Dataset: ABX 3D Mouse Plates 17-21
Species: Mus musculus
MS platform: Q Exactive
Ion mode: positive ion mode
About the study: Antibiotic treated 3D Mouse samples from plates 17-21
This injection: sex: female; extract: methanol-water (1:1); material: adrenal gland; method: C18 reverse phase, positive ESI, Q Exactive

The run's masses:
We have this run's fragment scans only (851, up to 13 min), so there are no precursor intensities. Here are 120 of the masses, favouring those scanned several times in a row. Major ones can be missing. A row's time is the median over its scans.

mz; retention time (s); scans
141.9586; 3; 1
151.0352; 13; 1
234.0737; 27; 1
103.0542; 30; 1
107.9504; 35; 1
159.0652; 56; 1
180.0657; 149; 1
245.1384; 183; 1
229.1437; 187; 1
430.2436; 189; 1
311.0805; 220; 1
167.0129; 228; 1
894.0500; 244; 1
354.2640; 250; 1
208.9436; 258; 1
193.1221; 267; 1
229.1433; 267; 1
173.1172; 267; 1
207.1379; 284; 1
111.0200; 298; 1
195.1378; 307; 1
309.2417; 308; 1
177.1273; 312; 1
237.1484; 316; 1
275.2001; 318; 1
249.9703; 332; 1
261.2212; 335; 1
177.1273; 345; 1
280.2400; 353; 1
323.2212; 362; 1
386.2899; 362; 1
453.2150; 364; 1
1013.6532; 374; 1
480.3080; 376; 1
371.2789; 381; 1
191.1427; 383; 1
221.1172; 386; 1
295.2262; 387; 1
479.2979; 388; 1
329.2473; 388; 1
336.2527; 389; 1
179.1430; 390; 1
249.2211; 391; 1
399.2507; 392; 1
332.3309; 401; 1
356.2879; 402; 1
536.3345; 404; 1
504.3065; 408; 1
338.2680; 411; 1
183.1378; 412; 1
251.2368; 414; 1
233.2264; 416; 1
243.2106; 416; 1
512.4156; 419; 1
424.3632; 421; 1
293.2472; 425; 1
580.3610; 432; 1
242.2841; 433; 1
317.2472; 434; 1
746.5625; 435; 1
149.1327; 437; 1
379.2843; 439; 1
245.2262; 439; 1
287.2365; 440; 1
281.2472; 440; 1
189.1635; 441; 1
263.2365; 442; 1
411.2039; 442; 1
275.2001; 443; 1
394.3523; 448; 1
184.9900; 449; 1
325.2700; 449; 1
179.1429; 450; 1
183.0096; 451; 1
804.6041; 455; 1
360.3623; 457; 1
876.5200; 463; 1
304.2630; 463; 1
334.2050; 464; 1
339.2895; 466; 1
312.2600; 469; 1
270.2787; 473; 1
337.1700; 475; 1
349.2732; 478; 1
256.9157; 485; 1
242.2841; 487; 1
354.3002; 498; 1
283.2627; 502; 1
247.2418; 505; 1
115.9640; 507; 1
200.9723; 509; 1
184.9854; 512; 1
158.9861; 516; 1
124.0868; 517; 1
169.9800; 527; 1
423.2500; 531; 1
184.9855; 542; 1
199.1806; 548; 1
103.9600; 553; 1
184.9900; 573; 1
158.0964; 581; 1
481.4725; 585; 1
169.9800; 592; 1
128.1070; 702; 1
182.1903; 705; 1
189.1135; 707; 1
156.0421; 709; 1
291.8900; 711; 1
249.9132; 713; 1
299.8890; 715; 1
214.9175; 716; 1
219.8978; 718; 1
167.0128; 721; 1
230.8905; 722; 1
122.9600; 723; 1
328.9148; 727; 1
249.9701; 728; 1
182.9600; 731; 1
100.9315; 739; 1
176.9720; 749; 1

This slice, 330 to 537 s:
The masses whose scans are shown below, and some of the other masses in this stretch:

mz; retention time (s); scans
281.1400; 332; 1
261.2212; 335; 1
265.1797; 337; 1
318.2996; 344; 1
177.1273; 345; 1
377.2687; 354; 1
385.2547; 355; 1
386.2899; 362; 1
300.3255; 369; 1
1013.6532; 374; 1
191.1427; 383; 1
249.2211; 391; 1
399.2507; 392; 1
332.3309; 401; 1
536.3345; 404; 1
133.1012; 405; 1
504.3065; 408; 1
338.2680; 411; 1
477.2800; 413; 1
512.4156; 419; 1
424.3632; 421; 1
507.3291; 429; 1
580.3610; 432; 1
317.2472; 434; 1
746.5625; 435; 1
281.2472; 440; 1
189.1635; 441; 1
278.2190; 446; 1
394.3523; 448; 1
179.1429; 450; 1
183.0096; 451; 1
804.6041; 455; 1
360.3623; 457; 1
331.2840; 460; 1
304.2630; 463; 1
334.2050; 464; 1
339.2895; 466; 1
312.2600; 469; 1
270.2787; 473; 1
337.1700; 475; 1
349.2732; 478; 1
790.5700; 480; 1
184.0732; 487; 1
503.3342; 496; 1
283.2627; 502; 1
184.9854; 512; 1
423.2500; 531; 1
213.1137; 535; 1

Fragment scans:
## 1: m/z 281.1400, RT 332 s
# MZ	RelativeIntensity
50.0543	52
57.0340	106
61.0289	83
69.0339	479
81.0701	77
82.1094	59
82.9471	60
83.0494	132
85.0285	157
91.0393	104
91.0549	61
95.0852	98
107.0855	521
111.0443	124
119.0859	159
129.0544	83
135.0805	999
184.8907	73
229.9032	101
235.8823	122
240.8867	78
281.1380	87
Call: Small ions: 135.0805 C9H11O+, 129.0544 C6H9O3+, 119.0859 C9H11+, 111.0443 C6H7O2+, 107.0855 C8H11+, 95.0852 C7H11+, 91.0393 C3H7O3+, 85.0285 C4H5O2+, 83.0494 C5H7O+, 81.0701 C6H9+, 69.0339 C4H5O+, 61.0289 C2H5O2+, 57.0340 C3H5O+. Formula: undetermined. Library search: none.

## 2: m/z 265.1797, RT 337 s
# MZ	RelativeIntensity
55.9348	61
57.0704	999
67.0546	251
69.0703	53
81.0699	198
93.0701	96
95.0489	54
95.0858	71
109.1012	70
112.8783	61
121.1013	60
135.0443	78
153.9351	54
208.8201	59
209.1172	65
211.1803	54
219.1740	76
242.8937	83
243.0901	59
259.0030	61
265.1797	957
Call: The ion is C16H25O3+. Confidence 1.00.
Annotated peaks:
- 57.0704 C4H9+
- 67.0546 C5H7+
- 69.0703 C5H9+
- 81.0699 C6H9+
- 93.0701 C7H9+
- 95.0489 C6H7O+
- 95.0858 C7H11+
- 109.1012 C8H13+
- 121.1013 C9H13+
- 135.0443 C8H7O2+
- 209.1172 C12H17O3+ (loss of C4H8)
- 219.1740 C15H23O+ (loss of CH2O2)
- 265.1797 precursor

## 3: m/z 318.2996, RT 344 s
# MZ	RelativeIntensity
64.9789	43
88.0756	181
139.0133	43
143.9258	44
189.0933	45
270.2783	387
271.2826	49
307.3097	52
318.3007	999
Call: Best ion formula, uncertain: C18H40NO3+. Confidence 0.87.
Annotated peaks:
- 88.0756 C4H10NO+
- 270.2783 C17H36NO+ (loss of CH4O2)
- 318.3007 precursor

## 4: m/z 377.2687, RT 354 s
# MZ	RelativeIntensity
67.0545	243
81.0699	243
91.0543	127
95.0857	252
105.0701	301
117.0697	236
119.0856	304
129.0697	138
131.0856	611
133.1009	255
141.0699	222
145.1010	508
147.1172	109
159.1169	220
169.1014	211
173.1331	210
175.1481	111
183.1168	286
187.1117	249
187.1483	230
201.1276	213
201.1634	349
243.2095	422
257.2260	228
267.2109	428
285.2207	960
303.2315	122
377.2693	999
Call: The ion is C23H37O4+. Confidence 0.99.
Annotated peaks:
- 67.0545 C5H7+
- 81.0699 C6H9+
- 91.0543 C7H7+
- 95.0857 C7H11+
- 105.0701 C8H9+
- 117.0697 C9H9+
- 119.0856 C9H11+
- 129.0697 C10H9+
- 131.0856 C10H11+
- 133.1009 C10H13+
- 141.0699 C11H9+
- 145.1010 C11H13+
- 147.1172 C11H15+
- 159.1169 C12H15+
- 169.1014 C13H13+
- 173.1331 C13H17+
- 175.1481 C13H19+
- 183.1168 C14H15+
- 187.1117 C13H15O+
- 187.1483 C14H19+
- 201.1276 C14H17O+
- 201.1634 C15H21+
- 257.2260 C19H29+
- 267.2109 C20H27+
- 285.2207 C20H29O+ (loss of C3H8O3)
- 303.2315 C20H31O2+ (loss of C3H6O2)
- 377.2693 precursor

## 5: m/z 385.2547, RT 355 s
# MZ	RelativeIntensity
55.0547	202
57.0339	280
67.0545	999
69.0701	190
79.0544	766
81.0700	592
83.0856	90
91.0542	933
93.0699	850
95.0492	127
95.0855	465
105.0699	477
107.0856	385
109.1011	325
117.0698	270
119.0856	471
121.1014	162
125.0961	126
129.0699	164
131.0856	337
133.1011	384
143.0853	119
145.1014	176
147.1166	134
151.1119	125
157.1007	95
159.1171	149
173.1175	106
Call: Tentative formulas, best first: C25H37OS+, score 0.51. Assuming C25H37OS+: peaks explained: 159.1171 C12H15+, 157.1007 C12H13+, 151.1119 C10H15O+, 147.1166 C11H15+, 145.1014 C11H13+, 143.0853 C11H11+, 133.1011 C10H13+, 131.0856 C10H11+, 129.0699 C10H9+, 125.0961 C8H13O+, 121.1014 C9H13+, 119.0856 C9H11+, 117.0698 C9H9+, 109.1011 C8H13+, 107.0856 C8H11+, 105.0699 C8H9+, 95.0855 C7H11+, 95.0492 C6H7O+, 93.0699 C7H9+, 91.0542 C7H7+, 83.0856 C6H11+, 81.0700 C6H9+, 79.0544 C6H7+, 69.0701 C5H9+, 67.0545 C5H7+, 57.0339 C3H5O+, 55.0547 C4H7+. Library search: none.

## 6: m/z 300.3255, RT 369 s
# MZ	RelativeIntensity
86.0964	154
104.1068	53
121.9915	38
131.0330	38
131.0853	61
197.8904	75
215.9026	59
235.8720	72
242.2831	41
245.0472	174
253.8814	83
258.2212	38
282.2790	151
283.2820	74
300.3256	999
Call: Small ions: 104.1068 C5H14NO+, 86.0964 C5H12N+. Possible markers: 104.1068 (choline), 86.0964 (leucine or isoleucine immonium). Formula: undetermined. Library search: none.

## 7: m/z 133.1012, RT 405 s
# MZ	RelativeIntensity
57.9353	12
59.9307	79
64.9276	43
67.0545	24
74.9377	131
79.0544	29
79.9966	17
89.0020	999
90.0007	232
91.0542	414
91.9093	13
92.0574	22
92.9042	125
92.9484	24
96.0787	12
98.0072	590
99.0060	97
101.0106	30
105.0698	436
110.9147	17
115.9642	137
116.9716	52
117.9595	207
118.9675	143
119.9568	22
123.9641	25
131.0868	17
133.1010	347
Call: The ion is C10H13+. Much of the strong signal is not assigned to this ion.

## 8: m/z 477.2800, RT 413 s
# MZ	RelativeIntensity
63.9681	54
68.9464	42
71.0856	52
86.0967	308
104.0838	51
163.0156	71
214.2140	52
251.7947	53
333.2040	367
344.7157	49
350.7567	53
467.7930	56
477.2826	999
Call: Small ions: 86.0967 C5H12N+, 71.0856 C5H11+. Possible markers: 86.0967 (leucine or isoleucine immonium). Formula: undetermined. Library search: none.

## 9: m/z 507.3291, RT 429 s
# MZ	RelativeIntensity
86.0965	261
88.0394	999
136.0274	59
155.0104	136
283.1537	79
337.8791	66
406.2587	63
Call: Small ions: 88.0394 C3H6NO2+, 86.0965 C5H12N+. Possible markers: 86.0965 (leucine or isoleucine immonium). Formula: undetermined. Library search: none.

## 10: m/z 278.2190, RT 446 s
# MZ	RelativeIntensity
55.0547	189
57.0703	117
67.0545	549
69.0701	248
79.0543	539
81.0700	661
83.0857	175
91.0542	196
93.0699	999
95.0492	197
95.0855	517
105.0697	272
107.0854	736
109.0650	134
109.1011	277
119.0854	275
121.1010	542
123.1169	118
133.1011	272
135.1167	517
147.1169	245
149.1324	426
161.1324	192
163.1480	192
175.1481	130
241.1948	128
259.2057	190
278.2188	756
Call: Best ion formula, uncertain: C18H29O2+. The selected precursor is its M+1 isotope peak. Confidence 0.87.

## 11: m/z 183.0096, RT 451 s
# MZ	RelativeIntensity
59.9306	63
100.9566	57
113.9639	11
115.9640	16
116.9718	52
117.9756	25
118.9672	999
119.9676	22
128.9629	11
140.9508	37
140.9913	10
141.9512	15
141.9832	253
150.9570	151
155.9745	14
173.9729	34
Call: Reads as inorganic or metal-containing ion. Confidence 0.80.

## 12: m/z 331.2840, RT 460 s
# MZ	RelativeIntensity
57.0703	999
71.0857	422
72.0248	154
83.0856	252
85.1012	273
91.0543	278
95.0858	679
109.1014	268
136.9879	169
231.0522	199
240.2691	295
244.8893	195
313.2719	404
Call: Tentatively the lipid MG 16:0 (C19H38O4, [M+H]+). Confidence 0.68.
Annotated peaks:
- 57.0703 C4H9+
- 71.0857 C5H11+
- 83.0856 C6H11+
- 85.1012 C6H13+
- 91.0543 C7H7+
- 95.0858 C7H11+
- 109.1014 C8H13+

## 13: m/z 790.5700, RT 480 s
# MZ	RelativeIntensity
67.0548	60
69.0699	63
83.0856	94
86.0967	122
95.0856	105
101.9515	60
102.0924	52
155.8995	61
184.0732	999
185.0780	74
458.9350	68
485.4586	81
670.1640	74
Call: Small ions: 95.0856 C7H11+, 86.0967 C5H12N+, 83.0856 C6H11+, 69.0699 C5H9+, 67.0548 C5H7+. Formula: undetermined. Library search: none.

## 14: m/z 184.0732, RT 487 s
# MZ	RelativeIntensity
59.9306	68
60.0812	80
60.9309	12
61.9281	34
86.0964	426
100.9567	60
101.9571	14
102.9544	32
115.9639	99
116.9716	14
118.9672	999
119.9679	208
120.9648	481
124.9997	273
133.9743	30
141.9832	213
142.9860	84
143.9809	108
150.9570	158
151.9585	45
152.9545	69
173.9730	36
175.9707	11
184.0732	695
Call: The ion is C5H15NO4P+. Much of the strong signal is not assigned to this ion.

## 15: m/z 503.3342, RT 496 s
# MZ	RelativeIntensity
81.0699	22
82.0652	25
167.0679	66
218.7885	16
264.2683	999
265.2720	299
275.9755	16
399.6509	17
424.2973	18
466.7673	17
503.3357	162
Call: Best ion formula, uncertain: C28H48NaO6+. A better scan would help confirm this. Much of the strong signal is not assigned to this ion.

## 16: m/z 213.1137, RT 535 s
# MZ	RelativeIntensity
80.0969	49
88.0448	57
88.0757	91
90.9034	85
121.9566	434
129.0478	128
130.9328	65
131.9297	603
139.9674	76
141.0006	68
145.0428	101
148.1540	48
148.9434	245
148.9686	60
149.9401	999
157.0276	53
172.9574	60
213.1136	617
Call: Reads as inorganic or metal-containing ion. Confidence 0.80.

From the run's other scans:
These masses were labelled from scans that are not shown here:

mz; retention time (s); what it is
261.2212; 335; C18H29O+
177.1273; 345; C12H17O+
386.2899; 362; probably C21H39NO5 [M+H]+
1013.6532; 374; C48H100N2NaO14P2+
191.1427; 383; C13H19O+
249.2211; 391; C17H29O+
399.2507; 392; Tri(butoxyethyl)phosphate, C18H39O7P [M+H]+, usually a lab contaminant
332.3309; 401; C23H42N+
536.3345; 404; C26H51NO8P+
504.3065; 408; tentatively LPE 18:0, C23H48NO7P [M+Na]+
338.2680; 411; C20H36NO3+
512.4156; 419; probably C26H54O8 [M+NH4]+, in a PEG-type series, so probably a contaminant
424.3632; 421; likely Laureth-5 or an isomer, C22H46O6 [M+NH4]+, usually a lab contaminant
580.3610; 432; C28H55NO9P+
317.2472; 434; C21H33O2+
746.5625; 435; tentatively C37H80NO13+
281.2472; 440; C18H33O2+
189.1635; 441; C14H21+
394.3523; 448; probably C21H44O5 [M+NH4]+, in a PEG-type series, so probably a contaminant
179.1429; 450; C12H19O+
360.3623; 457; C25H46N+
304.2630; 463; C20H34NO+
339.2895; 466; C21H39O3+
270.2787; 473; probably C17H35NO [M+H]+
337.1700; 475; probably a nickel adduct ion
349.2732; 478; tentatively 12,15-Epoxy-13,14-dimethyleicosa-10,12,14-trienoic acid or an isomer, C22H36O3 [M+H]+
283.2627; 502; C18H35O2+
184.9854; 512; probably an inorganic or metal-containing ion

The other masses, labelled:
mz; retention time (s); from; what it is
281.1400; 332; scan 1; unknown
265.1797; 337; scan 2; C16H25O3+
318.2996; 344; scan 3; tentatively C18H40NO3+
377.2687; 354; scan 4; C23H37O4+
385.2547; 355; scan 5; unknown
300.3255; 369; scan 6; unknown
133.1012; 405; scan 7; probably C10H13+ (the spectrum may be mixed)
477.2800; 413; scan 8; unknown
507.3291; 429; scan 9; unknown
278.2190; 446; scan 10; perhaps an isotope peak of C18H29O2+
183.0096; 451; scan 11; probably an inorganic or metal-containing ion
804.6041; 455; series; probably a PEG-type polymer or detergent, one of a series 44.026 Da apart in neutral mass
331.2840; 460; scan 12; tentatively MG 16:0, C19H38O4 [M+H]+
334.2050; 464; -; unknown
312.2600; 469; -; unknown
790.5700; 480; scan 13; unknown
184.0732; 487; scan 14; probably C5H15NO4P+ (the spectrum may be mixed)
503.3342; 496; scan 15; tentatively C28H48NaO6+ (the spectrum may be mixed)
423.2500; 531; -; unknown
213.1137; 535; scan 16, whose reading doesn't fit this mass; unknown